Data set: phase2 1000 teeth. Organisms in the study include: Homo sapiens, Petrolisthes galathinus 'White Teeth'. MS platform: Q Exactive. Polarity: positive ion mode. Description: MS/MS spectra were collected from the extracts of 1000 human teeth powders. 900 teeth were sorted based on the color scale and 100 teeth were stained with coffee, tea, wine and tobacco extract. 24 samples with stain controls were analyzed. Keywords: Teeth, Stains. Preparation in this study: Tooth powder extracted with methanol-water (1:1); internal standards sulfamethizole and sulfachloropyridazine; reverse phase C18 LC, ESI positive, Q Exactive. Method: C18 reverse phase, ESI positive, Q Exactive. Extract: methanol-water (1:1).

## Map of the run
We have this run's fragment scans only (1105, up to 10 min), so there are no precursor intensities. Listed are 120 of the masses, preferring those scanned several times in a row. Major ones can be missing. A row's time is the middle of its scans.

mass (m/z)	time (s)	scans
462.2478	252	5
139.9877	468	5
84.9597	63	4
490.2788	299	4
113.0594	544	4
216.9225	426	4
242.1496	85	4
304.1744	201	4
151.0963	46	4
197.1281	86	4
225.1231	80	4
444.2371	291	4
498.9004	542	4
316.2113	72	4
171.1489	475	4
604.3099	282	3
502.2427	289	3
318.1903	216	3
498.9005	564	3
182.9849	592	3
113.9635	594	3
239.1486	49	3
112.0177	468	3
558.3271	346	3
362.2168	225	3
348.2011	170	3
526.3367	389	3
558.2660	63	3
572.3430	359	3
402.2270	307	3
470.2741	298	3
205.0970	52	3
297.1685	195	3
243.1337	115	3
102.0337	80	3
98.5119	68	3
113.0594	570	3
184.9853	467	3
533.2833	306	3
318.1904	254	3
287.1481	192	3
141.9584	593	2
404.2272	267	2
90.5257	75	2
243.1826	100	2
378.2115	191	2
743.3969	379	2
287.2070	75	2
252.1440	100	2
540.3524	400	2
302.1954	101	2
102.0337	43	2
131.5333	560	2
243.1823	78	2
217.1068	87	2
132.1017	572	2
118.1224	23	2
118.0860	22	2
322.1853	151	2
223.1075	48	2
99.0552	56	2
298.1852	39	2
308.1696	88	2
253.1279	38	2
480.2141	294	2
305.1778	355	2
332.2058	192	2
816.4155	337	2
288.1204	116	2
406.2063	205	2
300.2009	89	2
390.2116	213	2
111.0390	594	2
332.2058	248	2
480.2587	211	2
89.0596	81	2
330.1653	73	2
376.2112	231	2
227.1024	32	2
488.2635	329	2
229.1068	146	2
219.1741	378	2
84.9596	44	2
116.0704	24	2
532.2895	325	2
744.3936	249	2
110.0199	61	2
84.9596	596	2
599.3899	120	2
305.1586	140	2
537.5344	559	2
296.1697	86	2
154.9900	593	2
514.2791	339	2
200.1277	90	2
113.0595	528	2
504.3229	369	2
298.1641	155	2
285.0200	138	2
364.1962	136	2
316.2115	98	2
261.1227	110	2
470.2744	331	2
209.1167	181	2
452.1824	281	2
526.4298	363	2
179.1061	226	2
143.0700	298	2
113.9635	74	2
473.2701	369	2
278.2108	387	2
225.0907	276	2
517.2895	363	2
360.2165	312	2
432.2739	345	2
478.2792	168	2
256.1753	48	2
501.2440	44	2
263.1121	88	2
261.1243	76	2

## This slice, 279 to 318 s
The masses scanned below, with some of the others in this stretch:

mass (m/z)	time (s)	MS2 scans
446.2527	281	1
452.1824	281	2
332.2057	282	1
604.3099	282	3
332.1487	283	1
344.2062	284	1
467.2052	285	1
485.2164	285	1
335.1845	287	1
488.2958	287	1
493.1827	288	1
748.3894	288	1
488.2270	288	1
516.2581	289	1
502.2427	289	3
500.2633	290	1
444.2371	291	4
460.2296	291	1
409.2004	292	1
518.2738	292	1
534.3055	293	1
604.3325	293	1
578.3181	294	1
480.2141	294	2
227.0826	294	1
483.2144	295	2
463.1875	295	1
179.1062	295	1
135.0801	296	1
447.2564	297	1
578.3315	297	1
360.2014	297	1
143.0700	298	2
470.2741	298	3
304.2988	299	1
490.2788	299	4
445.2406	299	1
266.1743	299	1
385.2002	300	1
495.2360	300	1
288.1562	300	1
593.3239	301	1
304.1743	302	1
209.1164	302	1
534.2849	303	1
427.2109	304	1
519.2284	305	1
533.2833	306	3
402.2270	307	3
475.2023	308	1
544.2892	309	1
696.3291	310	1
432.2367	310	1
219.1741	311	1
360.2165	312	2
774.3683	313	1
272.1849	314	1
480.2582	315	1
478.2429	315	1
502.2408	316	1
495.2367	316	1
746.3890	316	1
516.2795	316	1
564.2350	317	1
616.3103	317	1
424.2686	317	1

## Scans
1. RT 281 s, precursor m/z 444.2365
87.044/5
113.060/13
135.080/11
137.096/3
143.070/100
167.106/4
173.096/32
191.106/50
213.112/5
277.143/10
Likely C=C(C)C(=O)OCC(O)COc1ccc(C(C)(C)c2ccc(OCC3CO3)cc2)cc1 (C25H30O6, [M+NH4]+). Likely class: Benzene and substituted derivatives.
Peak formulas, by exact mass: 277.143: C16H21O4+ from *C(C)(C)c1ccc(OCC(O)COC(=O)C(=C)C)cc1; 213.112: C11H17O4+; 191.106: C12H15O2+ from *C(C)(C)c1ccc(OCC2CO2)cc1; 173.096: C12H13O+; 167.106: C10H15O2+; 143.070: C7H11O3+ from *CC(O)COC(=O)C(=C)C; 135.080: C9H11O+; 113.060: C6H9O2+; 87.044: C4H7O2+ from *OC(=O)C(=C)C
Chance of each structure for C25H30O6 [M+NH4]+: C=C(C)C(=O)OCC(O)COc1ccc(C(C)(C)c2ccc(OCC3CO3)cc2)cc1 0.72; not listed 0.28

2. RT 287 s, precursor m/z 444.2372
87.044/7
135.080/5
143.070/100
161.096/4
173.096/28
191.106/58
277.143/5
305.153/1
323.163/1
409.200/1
Likely C=C(C)C(=O)OCC(O)COc1ccc(C(C)(C)c2ccc(OCC3CO3)cc2)cc1 (C25H30O6, [M+NH4]+). Likely class: Benzene and substituted derivatives.
Peak formulas, by exact mass: 277.143: C16H21O4+ from *C(C)(C)c1ccc(OCC(O)COC(=O)C(=C)C)cc1; 191.106: C12H15O2+ from *C(C)(C)c1ccc(OCC2CO2)cc1; 173.096: C12H13O+; 143.070: C7H11O3+ from *CC(O)COC(=O)C(=C)C; 135.080: C9H11O+; 87.044: C4H7O2+ from *OC(=O)C(=C)C
Chance of each structure for C25H30O6 [M+NH4]+: C=C(C)C(=O)OCC(O)COc1ccc(C(C)(C)c2ccc(OCC3CO3)cc2)cc1 0.73; not listed 0.27

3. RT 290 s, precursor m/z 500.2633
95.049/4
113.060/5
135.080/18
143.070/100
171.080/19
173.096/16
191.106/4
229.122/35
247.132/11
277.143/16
Ion C28H38NO7+, likely [M+NH4]+ of C28H34O7; structure open. Likely class: Benzene and substituted derivatives.
Peak formulas, by exact mass: 277.143: C16H21O4+; 247.132: C15H19O3+; 229.122: C15H17O2+; 191.106: C12H15O2+; 173.096: C12H13O+; 171.080: C12H11O+; 143.070: C7H11O3+; 135.080: C9H11O+; 113.060: C6H9O2+; 95.049: C6H7O+

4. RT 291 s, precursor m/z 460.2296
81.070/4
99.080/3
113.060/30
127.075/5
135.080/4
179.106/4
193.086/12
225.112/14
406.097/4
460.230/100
By mass alone: 135.080 C9H11O+, 127.075 C7H11O2+, 113.060 C6H9O2+, 99.080 C6H11O+, 81.070 C6H9+. Ranked ion formulas (unconfirmed): C18H39NO10P+, score 0.42.

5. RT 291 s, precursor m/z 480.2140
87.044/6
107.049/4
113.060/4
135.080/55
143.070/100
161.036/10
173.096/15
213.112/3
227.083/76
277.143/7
Ion C25H35ClNO6+, likely [M+NH4]+ of C25H31ClO6; structure open. Likely class: Benzene and substituted derivatives.
Peak formulas, by exact mass: 277.143: C16H21O4+; 227.083: C12H16ClO2+; 173.096: C12H13O+; 161.036: C7H10ClO2+; 143.070: C7H11O3+; 135.080: C9H11O+; 113.060: C6H9O2+; 107.049: C7H7O+; 87.044: C4H7O2+
Chance of each structure for C25H31ClO6 [M+NH4]+: C=C(C)C(=O)OCC(O)COc1ccc(C(C)(C)c2ccc(OCC(O)CCl)cc2)cc1 (in silico) 0.19; CC=CC(=O)OCC(O)COc1ccc(C(C)(C)c2ccc(OCC(O)CCl)cc2)cc1 (in silico) 0.04; not listed 0.77

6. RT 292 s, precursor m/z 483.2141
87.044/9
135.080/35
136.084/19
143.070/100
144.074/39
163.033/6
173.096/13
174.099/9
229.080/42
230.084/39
By mass alone: 143.070 C7H11O3+, 135.080 C9H11O+, 87.044 C4H7O2+.

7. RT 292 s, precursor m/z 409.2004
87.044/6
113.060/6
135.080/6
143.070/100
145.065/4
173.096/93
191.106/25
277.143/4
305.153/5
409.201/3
Comes out with scan 1, and together they fit one molecule, C25H30O6, as [M+NH4]+ there and [M+H-H2O]+ here. So this ion is probably C25H29O5+.
Peak formulas, by exact mass: 409.201: C25H29O5+ (precursor); 305.153: C21H21O2+; 277.143: C16H21O4+; 191.106: C12H15O2+; 173.096: C12H13O+; 145.065: C10H9O+; 143.070: C7H11O3+; 135.080: C9H11O+; 113.060: C6H9O2+; 87.044: C4H7O2+
Chance of each structure for C25H30O6 [M+H-H2O]+: C=C(C)C(=O)OCC(O)COc1ccc(C(C)(C)c2ccc(OCC3CO3)cc2)cc1 0.10; not listed 0.90

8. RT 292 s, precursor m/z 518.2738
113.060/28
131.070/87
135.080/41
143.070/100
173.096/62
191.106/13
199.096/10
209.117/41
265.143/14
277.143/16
Ion C28H40NO8+, likely [M+NH4]+ of C28H36O8; structure open. Likely class: Benzene and substituted derivatives.
Peak formulas, by exact mass: 277.143: C16H21O4+; 265.143: C15H21O4+; 209.117: C12H17O3+; 199.096: C10H15O4+; 191.106: C12H15O2+; 173.096: C12H13O+; 143.070: C7H11O3+; 135.080: C9H11O+; 131.070: C6H11O3+; 113.060: C6H9O2+
Chance of each structure for C28H36O8 [M+NH4]+: C=C(C)C(=O)OCC(O)COc1ccc(C(C)(C)c2ccc(OCC(O)COC(=O)CC)cc2)cc1 (in silico) 0.19; C=CC(O)OCC(O)COc1ccc(C(C)(C)c2ccc(OCC(O)COC3OC3C=C)cc2)cc1 0.04; not listed 0.77

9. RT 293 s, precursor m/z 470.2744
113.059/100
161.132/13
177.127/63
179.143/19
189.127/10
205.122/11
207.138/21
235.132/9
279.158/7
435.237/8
Ion C24H40NO8+, likely [M+NH4]+ of C24H36O8; structure open.
Peak formulas, by exact mass: 435.237: C24H35O7+ loss of H2O + NH3; 279.158: C16H23O4+; 235.132: C14H19O3+; 207.138: C13H19O2+; 205.122: C13H17O2+; 189.127: C13H17O+; 179.143: C12H19O+; 177.127: C12H17O+; 161.132: C12H17+; 113.059: C6H9O2+

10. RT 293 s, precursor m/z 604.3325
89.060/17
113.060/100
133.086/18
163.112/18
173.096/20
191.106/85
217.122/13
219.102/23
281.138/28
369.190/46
Best ion formula, uncertain: C29H50NO12+.
Peak formulas, by exact mass: 369.190: C19H29O7+; 281.138: C15H21O5+; 219.102: C13H15O3+; 217.122: C14H17O2+; 191.106: C12H15O2+; 173.096: C12H13O+; 163.112: C11H15O+; 133.086: C6H13O3+; 113.060: C6H9O2+; 89.060: C4H9O2+

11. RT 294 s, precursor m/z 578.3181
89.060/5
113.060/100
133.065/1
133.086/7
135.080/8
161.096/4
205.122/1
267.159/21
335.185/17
No annotation.

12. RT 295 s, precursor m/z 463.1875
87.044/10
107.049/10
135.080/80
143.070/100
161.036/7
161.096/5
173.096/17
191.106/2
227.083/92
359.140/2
Comes out with scan 5, and together they fit one molecule, C25H31ClO6, as [M+NH4]+ there and [M+H]+ here. The ion is then C25H32ClO6+.
Peak formulas, by exact mass: 227.083: C12H16ClO2+; 173.096: C12H13O+; 161.096: C11H13O+; 161.036: C7H10ClO2+; 143.070: C7H11O3+; 135.080: C9H11O+; 107.049: C7H7O+; 87.044: C4H7O2+

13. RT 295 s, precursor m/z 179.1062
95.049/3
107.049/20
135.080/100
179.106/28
The ion is C11H15O2+.
Peak formulas, by exact mass: 179.106: C11H15O2+ (precursor); 135.080: C9H11O+ loss of C2H4O; 107.049: C7H7O+ loss of C4H8O
Chance of each structure for C11H14O2 [M+H]+: 3-(4-hydroxyphenyl)-3-methylbutanal, CC(C)(CC=O)c1ccc(O)cc1 0.21; 2,4,4-trimethyl-1,3-benzodioxine, CC1Oc2ccccc2C(C)(C)O1 0.03; not listed 0.76

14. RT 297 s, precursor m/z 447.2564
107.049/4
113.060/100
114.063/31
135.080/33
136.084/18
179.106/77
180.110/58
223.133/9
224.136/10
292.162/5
Ion C25H36NO6+, likely [M+NH4]+ of C25H32O6; structure open. Likely class: Benzene and substituted derivatives. The selected precursor is its M+1 isotope peak.

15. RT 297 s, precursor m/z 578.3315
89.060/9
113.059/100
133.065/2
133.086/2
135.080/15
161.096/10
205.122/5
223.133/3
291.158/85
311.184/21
Ion C31H48NO9+, likely [M+NH4]+ of C31H44O9; structure open. Likely class: Benzene and substituted derivatives.
Peak formulas, by exact mass: 311.184: C17H27O5+; 291.158: C17H23O4+; 205.122: C13H17O2+; 161.096: C11H13O+; 135.080: C9H11O+; 113.059: C6H9O2+
Chance of each structure for C31H44O9 [M+NH4]+: C=C(C)C(=O)OCCOCCOc1ccc(C(C)(C)c2ccc(OCCOCCOCCOCCO)cc2)cc1 (in silico) 0.19; not listed 0.81

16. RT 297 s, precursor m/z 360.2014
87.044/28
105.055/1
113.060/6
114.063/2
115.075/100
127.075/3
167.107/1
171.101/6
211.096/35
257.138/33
Ranked ion formulas (unconfirmed): C17H30NO7+, score 0.89. Assuming C17H30NO7+: fragments: 257.138 C13H21O5+, 211.096 C11H15O4+, 171.101 C9H15O3+, 115.075 C6H11O2+, 113.060 C6H9O2+, 87.044 C4H7O2+.

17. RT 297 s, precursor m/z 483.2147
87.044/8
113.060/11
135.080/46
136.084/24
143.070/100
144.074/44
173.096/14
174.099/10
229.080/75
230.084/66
By mass alone: 143.070 C7H11O3+, 135.080 C9H11O+, 113.060 C6H9O2+, 87.044 C4H7O2+.

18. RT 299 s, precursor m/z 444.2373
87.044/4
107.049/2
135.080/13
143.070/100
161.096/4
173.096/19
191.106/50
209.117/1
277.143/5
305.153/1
Likely C=C(C)C(=O)OCC(O)COc1ccc(C(C)(C)c2ccc(OCC3CO3)cc2)cc1 (C25H30O6, [M+NH4]+). Likely class: Benzene and substituted derivatives.
Peak formulas, by exact mass: 277.143: C16H21O4+ from *C(C)(C)c1ccc(OCC(O)COC(=O)C(=C)C)cc1; 191.106: C12H15O2+ from *C(C)(C)c1ccc(OCC2CO2)cc1; 173.096: C12H13O+; 143.070: C7H11O3+ from *CC(O)COC(=O)C(=C)C; 135.080: C9H11O+; 87.044: C4H7O2+ from *OC(=O)C(=C)C
Chance of each structure for C25H30O6 [M+NH4]+: C=C(C)C(=O)OCC(O)COc1ccc(C(C)(C)c2ccc(OCC3CO3)cc2)cc1 0.73; not listed 0.27

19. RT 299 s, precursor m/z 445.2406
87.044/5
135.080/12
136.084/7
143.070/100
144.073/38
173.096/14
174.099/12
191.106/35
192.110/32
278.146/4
Ion C25H34NO6+, likely [M+NH4]+ of C25H30O6; structure open. Likely class: Benzene and substituted derivatives. The selected precursor is its M+1 isotope peak.

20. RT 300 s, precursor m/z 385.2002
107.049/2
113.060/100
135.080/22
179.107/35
Ion C23H29O5+, likely [M+H]+ of C23H28O5; structure open. Likely class: Benzene and substituted derivatives.
Peak formulas, by exact mass: 179.107: C11H15O2+; 135.080: C9H11O+; 113.060: C6H9O2+
Chance of each structure for C23H28O5 [M+H]+: C=C(C)C(=O)OCCOc1ccc(C(C)(C)c2ccc(OCCO)cc2)cc1 (in silico) 0.19; not listed 0.81

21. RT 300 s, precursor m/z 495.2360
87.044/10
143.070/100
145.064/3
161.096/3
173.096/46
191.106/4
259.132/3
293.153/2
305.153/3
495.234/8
[M+H-H2O]+ of C29H36O8; best candidate, uncertain: C=C(C)C(=O)OCC(O)COc1ccc(C(C)(C)c2ccc(OCC(O)COC(=O)C(=C)C)cc2)cc1. Likely class: Benzene and substituted derivatives.
Peak formulas, by exact mass: 495.234: C29H35O7+ (precursor); 173.096: C12H13O+; 143.070: C7H11O3+; 87.044: C4H7O2+
Chance of each structure: C=C(C)C(=O)OCC(O)COc1ccc(C(C)(C)c2ccc(OCC(O)COC(=O)C(=C)C)cc2)cc1 as [M+H-H2O]+ 0.64; C=C(C)C(=O)OCC(O)COc1ccccc1C(CC)c1ccccc1OCC(O)COC(=O)C(=C)C as [M+H-H2O]+ 0.05; C=C(C)C(=O)OCC(O)COc1ccc(C(C)(C)c2ccccc2OCC(O)COC(=O)C(=C)C)cc1 as [M+H-H2O]+ 0.04; C=C(C)C(=O)OCC=COc1ccc(C(C)(C)c2ccc(OCC(O)COC(=O)C(=C)C)cc2)cc1 as [M+H]+ (in silico) 0.03; C=C(C)C(=O)OCC(O)COc1ccc(C(CC)c2ccc(OCC(O)COC(=O)C(=C)C)cc2)cc1 as [M+H-H2O]+ 0.03; not listed 0.21

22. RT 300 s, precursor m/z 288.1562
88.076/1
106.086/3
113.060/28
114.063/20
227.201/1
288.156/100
Best ion formula, uncertain: C15H23NNaO3+. A better scan would help confirm this.
Peak formulas, by exact mass: 288.156: C15H23NNaO3+ (precursor); 113.060: C6H9O2+; 106.086: C4H12NO2+; 88.076: C4H10NO+

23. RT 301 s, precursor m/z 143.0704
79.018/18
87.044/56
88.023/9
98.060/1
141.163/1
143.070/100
The ion is C7H11O3+. Possibly formed in the source.
Peak formulas, by exact mass: 143.070: C7H11O3+ (precursor); 87.044: C4H7O2+ loss of C3H4O; 79.018: C5H3O+

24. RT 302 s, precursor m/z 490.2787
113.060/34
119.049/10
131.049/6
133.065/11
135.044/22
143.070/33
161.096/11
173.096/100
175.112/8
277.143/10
Ion C27H40NO7+, likely [M+NH4]+ of C27H36O7; structure open. Likely class: Benzene and substituted derivatives. A better scan would help confirm this.
Peak formulas, by exact mass: 277.143: C16H21O4+; 175.112: C12H15O+; 173.096: C12H13O+; 161.096: C11H13O+; 143.070: C7H11O3+; 135.044: C8H7O2+; 133.065: C9H9O+; 131.049: C9H7O+; 119.049: C8H7O+; 113.060: C6H9O2+

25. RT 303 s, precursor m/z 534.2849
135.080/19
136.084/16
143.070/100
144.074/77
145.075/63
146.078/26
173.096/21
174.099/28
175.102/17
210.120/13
By mass alone: 143.070 C7H11O3+.

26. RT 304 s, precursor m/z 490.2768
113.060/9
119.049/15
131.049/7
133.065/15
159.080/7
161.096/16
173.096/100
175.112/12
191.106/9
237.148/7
Ion C27H40NO7+, likely [M+NH4]+ of C27H36O7; structure open. A better scan would help confirm this.
Peak formulas, by exact mass: 237.148: C14H21O3+; 191.106: C12H15O2+; 175.112: C12H15O+; 173.096: C12H13O+; 161.096: C11H13O+; 159.080: C11H11O+; 133.065: C9H9O+; 131.049: C9H7O+; 119.049: C8H7O+; 113.060: C6H9O2+

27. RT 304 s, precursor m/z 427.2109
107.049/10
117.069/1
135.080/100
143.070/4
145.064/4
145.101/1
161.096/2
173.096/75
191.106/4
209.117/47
The ion is C25H31O6+. Likely class: Benzene and substituted derivatives.
Peak formulas, by exact mass: 209.117: C12H17O3+; 173.096: C12H13O+; 143.070: C7H11O3+; 135.080: C9H11O+; 107.049: C7H7O+

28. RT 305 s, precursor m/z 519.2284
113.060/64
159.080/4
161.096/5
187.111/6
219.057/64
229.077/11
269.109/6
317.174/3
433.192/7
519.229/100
Ranked ion formulas (unconfirmed): C21H35N4O11+, score 0.10.

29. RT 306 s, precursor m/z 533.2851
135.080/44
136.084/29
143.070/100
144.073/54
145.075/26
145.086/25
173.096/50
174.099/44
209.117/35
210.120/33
Best ion formula, uncertain: C28H41N2O8+. Another ion of the same compound would help confirm this.
Peak formulas, by exact mass: 209.117: C12H17O3+; 173.096: C12H13O+; 145.086: C7H13O3+; 143.070: C7H11O3+; 135.080: C9H11O+

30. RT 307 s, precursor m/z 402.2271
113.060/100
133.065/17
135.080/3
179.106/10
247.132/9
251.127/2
Ion C23H32NO5+, likely [M+NH4]+ of C23H28O5; structure open. Likely class: Benzene and substituted derivatives.
Peak formulas, by exact mass: 247.132: C15H19O3+; 179.106: C11H15O2+; 133.065: C9H9O+; 113.060: C6H9O2+
Chance of each structure for C23H28O5 [M+NH4]+: C=C(C)C(=O)OCCOc1ccc(C(C)(C)c2ccc(OCCO)cc2)cc1 (in silico) 0.20; not listed 0.80

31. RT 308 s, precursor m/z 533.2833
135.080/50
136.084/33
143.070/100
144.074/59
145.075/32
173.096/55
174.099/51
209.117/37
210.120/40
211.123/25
By mass alone: 143.070 C7H11O3+, 135.080 C9H11O+.

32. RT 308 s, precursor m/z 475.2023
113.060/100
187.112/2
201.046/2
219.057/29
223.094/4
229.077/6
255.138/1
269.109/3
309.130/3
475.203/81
By mass alone: 113.060 C6H9O2+. Ranked ion formulas (unconfirmed): C19H31N4O10+, score 0.29.

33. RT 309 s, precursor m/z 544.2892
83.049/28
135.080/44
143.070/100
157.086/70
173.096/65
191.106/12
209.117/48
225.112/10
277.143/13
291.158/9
Ion C30H42NO8+, likely [M+NH4]+ of C30H38O8; structure open. Likely class: Benzene and substituted derivatives.
Peak formulas, by exact mass: 291.158: C17H23O4+; 277.143: C16H21O4+; 225.112: C12H17O4+; 209.117: C12H17O3+; 191.106: C12H15O2+; 173.096: C12H13O+; 157.086: C8H13O3+; 143.070: C7H11O3+; 135.080: C9H11O+; 83.049: C5H7O+
Chance of each structure for C30H38O8 [M+NH4]+: C=C(C)C(=O)OCC(O)COc1ccc(C(C)(C)c2ccc(OCC(O)COC(=O)C(=C)CC)cc2)cc1 (in silico) 0.13; not listed 0.87

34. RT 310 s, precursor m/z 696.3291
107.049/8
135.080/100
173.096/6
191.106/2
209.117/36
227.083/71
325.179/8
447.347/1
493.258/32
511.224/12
Ion C39H51ClNO8+, likely [M+NH4]+ of C39H47ClO8; structure open. Likely class: Benzene and substituted derivatives.
Peak formulas, by exact mass: 511.224: C30H36ClO5+; 325.179: C21H25O3+; 227.083: C12H16ClO2+; 209.117: C12H17O3+; 173.096: C12H13O+; 135.080: C9H11O+; 107.049: C7H7O+
Chance of each structure for C39H47ClO8 [M+NH4]+: CC(C)(c1ccc(OCC(O)CO)cc1)c1ccc(OCC(O)COc2ccc(C(C)(C)c3ccc(OCC(O)CCl)cc3)cc2)cc1 (in silico) 0.21; not listed 0.79

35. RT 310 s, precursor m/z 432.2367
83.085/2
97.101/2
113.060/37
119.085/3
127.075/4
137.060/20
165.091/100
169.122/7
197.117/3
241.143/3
Best ion formula, uncertain: C24H34NO6+.
Peak formulas, by exact mass: 169.122: C10H17O2+; 165.091: C10H13O2+; 137.060: C8H9O2+; 127.075: C7H11O2+; 113.060: C6H9O2+

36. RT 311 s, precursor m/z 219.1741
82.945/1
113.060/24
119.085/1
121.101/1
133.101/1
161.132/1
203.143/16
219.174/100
The ion is C15H23O+.

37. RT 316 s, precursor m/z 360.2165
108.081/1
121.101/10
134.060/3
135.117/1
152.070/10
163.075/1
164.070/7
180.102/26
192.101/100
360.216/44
The ion is C21H30NO4+.
Peak formulas, by exact mass: 360.216: C21H30NO4+ (precursor); 192.101: C11H14NO2+; 180.102: C10H14NO2+; 164.070: C9H10NO2+; 152.070: C8H10NO2+; 121.101: C9H13+

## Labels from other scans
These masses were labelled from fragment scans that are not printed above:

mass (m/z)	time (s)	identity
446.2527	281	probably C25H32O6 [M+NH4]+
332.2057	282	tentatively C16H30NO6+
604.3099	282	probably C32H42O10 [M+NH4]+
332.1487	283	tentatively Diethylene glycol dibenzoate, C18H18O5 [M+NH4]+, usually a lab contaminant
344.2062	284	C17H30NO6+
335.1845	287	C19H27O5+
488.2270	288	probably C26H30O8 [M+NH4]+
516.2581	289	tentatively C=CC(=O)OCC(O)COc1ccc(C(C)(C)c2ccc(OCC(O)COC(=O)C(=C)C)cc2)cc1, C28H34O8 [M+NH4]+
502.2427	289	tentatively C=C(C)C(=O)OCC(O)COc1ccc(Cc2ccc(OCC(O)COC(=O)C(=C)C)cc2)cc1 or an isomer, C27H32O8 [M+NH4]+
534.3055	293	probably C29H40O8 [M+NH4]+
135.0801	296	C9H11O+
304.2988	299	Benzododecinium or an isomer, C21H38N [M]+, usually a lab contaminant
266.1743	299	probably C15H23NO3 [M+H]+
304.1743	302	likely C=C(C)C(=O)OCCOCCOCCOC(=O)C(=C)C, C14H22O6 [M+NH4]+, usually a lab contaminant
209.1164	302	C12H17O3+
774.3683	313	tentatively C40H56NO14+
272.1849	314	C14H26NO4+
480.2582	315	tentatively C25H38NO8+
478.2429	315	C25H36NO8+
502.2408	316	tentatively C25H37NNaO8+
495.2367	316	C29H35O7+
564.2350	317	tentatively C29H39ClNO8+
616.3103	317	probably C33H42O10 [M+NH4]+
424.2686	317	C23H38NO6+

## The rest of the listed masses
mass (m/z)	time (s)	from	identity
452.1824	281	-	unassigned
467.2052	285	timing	probably [M+H-H2O]+ of the molecule that gives 502.2427 (C27H32O8)
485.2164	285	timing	probably [M+H]+ of the molecule that gives 502.2427 (C27H32O8)
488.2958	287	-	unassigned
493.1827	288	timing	probably [M+Na]+ of the molecule that gives 488.2270 (C26H30O8)
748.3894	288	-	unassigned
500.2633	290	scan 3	probably C28H34O7 [M+NH4]+
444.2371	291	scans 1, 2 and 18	likely C=C(C)C(=O)OCC(O)COc1ccc(C(C)(C)c2ccc(OCC3CO3)cc2)cc1, C25H30O6 [M+NH4]+
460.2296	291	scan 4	unassigned
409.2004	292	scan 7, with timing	probably [M+H-H2O]+ of the molecule that gives 444.2371 (C25H30O6)
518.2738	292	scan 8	probably C28H36O8 [M+NH4]+
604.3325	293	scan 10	tentatively C29H50NO12+
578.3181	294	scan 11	unassigned
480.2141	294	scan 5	probably C25H31ClO6 [M+NH4]+
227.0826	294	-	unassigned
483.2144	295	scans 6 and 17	unassigned
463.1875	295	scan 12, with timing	probably [M+H]+ of the molecule that gives 480.2141 (C25H31ClO6)
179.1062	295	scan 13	C11H15O2+
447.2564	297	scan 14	perhaps an isotope peak of C25H36NO6+
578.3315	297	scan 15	probably C31H44O9 [M+NH4]+
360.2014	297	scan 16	unassigned
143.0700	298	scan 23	C7H11O3+
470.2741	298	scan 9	probably C24H36O8 [M+NH4]+
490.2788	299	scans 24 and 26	probably C27H36O7 [M+NH4]+
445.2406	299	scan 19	perhaps an isotope peak of C25H34NO6+
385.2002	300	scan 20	probably C23H28O5 [M+H]+
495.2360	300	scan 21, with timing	tentatively C=C(C)C(=O)OCC(O)COc1ccc(C(C)(C)c2ccc(OCC(O)COC(=O)C(=C)C)cc2)cc1, C29H36O8 [M+H-H2O]+, usually a lab contaminant, though it may just be [M+Na]+ of the molecule that gives 490.2788 (C27H36O7)
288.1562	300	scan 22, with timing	probably [M+Na]+ of the molecule that gives 266.1743 (C15H23NO3)
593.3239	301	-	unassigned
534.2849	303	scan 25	unassigned
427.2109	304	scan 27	C25H31O6+
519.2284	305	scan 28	unassigned
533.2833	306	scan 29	tentatively C28H41N2O8+
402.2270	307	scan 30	probably C23H28O5 [M+NH4]+
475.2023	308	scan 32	unassigned
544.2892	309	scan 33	probably C30H38O8 [M+NH4]+
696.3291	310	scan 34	probably C39H47ClO8 [M+NH4]+
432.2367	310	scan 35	tentatively C24H34NO6+
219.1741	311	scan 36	probably C15H23O+
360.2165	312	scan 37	C21H30NO4+
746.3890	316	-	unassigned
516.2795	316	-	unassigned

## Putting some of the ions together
- At 288 s, 2 masses probably come from one molecule, C26H30O8: 488.2270 [M+NH4]+ and 493.1827 [M+Na]+.
- At 289 s, 3 masses probably come from one molecule, tentatively C=C(C)C(=O)OCC(O)COc1ccc(Cc2ccc(OCC(O)COC(=O)C(=C)C)cc2)cc1 or an isomer (C27H32O8): 502.2427 [M+NH4]+, 485.2164 [M+H]+ and 467.2052 [M+H-H2O]+.
- At 291 s, 2 masses probably come from one molecule, likely C=C(C)C(=O)OCC(O)COc1ccc(C(C)(C)c2ccc(OCC3CO3)cc2)cc1 (C25H30O6): 444.2371 [M+NH4]+ and 409.2004 [M+H-H2O]+.
- At 294 s, 2 masses probably come from one molecule, C25H31ClO6: 480.2141 [M+NH4]+ and 463.1875 [M+H]+.
- At 299 s, 2 masses probably come from one molecule, C15H23NO3: 266.1743 [M+H]+ and 288.1562 [M+Na]+.